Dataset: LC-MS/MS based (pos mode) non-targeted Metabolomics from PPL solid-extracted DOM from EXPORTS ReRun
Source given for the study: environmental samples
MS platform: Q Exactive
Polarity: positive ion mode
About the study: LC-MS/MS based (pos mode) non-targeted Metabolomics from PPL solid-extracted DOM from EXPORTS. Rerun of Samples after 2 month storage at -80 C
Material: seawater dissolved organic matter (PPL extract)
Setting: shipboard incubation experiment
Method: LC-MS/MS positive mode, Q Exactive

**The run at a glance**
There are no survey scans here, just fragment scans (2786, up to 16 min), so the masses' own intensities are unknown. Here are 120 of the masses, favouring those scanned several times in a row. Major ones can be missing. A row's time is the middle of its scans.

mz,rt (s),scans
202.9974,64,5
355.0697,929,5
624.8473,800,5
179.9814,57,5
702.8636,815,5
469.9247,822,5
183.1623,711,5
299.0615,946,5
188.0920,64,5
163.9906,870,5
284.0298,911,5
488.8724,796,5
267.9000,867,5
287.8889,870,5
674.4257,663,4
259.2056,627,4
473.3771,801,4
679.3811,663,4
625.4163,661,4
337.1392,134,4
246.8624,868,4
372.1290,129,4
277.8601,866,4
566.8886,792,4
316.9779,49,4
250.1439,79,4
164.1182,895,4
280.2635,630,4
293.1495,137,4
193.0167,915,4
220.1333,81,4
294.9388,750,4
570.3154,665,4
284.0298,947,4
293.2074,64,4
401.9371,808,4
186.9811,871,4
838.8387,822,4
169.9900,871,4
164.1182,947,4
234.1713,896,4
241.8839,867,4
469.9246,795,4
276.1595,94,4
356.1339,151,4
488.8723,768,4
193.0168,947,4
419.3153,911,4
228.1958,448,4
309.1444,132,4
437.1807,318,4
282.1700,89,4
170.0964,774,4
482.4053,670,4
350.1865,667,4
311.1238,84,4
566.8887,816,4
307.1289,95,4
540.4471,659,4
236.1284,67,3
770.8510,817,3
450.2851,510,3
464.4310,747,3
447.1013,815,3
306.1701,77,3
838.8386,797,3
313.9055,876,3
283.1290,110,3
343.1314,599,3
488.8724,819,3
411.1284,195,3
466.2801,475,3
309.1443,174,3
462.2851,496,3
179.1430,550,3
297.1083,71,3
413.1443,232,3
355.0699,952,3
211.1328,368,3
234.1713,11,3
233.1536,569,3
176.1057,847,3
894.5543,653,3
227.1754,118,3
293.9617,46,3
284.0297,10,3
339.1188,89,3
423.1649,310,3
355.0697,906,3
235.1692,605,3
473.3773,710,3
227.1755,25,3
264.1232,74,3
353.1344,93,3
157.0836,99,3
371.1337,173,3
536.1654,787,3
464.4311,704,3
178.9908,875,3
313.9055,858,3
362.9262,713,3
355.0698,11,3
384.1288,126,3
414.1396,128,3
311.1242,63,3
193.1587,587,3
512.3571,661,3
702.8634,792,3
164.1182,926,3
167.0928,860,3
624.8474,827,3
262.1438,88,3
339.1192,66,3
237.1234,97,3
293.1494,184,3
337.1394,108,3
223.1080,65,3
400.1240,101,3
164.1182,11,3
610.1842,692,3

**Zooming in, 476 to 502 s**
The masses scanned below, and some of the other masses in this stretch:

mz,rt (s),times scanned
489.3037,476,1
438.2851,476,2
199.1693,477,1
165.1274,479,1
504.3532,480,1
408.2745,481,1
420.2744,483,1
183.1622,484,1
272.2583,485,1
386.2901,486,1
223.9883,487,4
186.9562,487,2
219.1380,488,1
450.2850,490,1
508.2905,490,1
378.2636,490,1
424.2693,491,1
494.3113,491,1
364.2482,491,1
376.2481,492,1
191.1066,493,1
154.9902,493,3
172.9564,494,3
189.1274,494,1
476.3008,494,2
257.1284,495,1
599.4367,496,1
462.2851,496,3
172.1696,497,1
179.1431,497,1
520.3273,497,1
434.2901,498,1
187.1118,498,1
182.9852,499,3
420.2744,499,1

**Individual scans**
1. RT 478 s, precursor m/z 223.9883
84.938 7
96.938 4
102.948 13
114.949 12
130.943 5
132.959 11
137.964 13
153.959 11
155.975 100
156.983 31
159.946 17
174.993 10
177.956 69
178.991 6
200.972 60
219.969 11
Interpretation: Reads as inorganic or metal-containing ion. (p = 0.80)

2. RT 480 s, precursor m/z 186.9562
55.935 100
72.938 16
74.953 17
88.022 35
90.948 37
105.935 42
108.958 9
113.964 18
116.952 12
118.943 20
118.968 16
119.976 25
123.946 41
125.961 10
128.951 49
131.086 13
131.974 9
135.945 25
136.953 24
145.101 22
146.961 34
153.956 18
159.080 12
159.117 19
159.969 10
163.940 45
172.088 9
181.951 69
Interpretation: Reads as inorganic or metal-containing ion. (p = 0.80)

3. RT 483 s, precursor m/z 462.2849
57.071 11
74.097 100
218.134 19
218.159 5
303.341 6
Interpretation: Best ion formula, uncertain: C26H40NO6+. This scan alone may not settle the call. (p = 0.73)

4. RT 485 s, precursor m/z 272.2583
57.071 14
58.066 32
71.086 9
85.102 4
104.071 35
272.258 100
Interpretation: Fragment formulas: 104.071 C4H10NO2+, 58.066 C3H8N+. Likely 2-(Dodecyldimethylammonio)acetate, CCCCCCCCCCCC[N+](C)(C)CC(=O)[O-] or a close isomer (C16H33NO2, [M+H]+). (p = 0.82) Likely class: Carboxylic acids and derivatives.

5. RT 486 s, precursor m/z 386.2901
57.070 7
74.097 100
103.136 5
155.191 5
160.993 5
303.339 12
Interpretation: Ion formula C21H40NO5+; adduct and structure open. (p = 0.97)

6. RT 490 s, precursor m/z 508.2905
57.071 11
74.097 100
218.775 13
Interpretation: Best ion formula, uncertain: C27H42NO8+. This scan alone may not settle the call. (p = 0.69)

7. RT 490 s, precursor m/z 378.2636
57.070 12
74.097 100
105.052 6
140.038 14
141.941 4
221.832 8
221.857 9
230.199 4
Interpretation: Ion formula C22H36NO4+; adduct and structure open. This scan alone may not settle the call. (p = 0.90).
Possible structures for C22H35NO4 [M+H]+ (probability):
- 4-[11-(butylamino)-11-oxoundecoxy]benzoic acid, CCCCNC(=O)CCCCCCCCCCOc1ccc(C(=O)O)cc1, p=0.31
- none of these, p=0.69

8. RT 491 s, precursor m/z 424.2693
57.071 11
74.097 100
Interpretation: Best ion formula, uncertain: C23H38NO6+. This scan alone may not settle the call. (p = 0.85)

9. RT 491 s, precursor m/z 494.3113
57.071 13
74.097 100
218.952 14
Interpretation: Best ion formula, uncertain: C27H44NO7+. Another ion of the same compound would help confirm this. (p = 0.79)

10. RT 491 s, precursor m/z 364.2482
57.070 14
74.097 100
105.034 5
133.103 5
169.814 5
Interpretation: Ion formula C21H34NO4+; adduct and structure open. (p = 0.93)

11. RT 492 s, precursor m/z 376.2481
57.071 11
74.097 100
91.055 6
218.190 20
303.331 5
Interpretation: Ion formula C22H34NO4+; adduct and structure open. (p = 1.00)

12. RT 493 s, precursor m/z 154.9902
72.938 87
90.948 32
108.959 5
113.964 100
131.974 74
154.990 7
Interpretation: Reads as inorganic or metal-containing ion. (p = 0.80)

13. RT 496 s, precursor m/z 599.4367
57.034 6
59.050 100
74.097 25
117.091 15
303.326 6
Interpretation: Best ion formula, uncertain: C30H63O11+. Another ion of the same compound would help confirm this. (p = 0.83)

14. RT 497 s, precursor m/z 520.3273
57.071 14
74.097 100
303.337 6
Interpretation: Fragments with one fitting formula: 74.097 C4H12N+. Tentative formulas, best first: C29H46NO7+ 0.33.

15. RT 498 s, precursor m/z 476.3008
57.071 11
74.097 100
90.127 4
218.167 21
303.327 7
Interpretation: Best ion formula, uncertain: C27H42NO6+. This scan alone may not settle the call. (p = 0.79)

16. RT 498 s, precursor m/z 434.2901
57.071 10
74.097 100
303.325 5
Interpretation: Best ion formula, uncertain: C25H40NO5+. This scan alone may not settle the call. (p = 0.72)

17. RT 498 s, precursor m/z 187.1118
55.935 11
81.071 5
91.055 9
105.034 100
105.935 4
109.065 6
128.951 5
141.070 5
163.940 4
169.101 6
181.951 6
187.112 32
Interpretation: Best ion formula, uncertain: C13H15O+. The call may need more than this one scan. (p = 0.83)

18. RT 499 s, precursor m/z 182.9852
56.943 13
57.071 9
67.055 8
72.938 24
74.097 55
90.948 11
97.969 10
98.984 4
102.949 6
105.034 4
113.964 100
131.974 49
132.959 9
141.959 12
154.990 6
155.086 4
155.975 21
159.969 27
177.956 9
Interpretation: Reads as inorganic or metal-containing ion. (p = 0.80)

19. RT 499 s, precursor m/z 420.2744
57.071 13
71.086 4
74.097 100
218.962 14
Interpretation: Best ion formula, uncertain: C24H38NO5+. Another ion of the same compound would help confirm this. (p = 0.63)

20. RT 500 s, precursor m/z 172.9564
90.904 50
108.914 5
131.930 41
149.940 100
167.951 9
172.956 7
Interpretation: Reads as inorganic or metal-containing ion. (p = 0.80)

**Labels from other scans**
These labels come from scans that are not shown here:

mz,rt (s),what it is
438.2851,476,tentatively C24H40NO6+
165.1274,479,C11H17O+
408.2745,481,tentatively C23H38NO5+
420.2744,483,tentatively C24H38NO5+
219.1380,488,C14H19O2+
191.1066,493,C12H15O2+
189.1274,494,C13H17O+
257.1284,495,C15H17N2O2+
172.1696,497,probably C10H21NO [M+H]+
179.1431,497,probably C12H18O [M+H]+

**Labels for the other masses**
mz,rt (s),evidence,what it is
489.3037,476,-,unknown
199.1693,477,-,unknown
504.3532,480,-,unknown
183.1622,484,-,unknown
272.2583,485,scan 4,"likely 2-(Dodecyldimethylammonio)acetate or an isomer, C16H33NO2 [M+H]+, usually a lab contaminant"
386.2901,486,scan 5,C21H40NO5+
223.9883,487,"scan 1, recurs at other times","probably an inorganic or metal-containing ion (perhaps background, or a peak's tail)"
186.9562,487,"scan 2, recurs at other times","probably an inorganic or metal-containing ion (perhaps background, or a peak's tail)"
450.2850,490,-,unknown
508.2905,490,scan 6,tentatively C27H42NO8+
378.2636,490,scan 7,probably C22H36NO4+
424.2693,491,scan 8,tentatively C23H38NO6+
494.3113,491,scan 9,tentatively C27H44NO7+
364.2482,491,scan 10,C21H34NO4+
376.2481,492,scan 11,C22H34NO4+
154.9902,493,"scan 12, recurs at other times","probably an inorganic or metal-containing ion (perhaps background, or a peak's tail)"
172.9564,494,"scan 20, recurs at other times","probably an inorganic or metal-containing ion (perhaps background, or a peak's tail)"
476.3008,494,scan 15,tentatively C27H42NO6+
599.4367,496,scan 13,tentatively C30H63O11+
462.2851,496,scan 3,tentatively C26H40NO6+
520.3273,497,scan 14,unknown
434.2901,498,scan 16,tentatively C25H40NO5+
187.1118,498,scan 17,tentatively C13H15O+
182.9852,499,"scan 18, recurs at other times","probably an inorganic or metal-containing ion (perhaps background, or a peak's tail)"
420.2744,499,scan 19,tentatively C24H38NO5+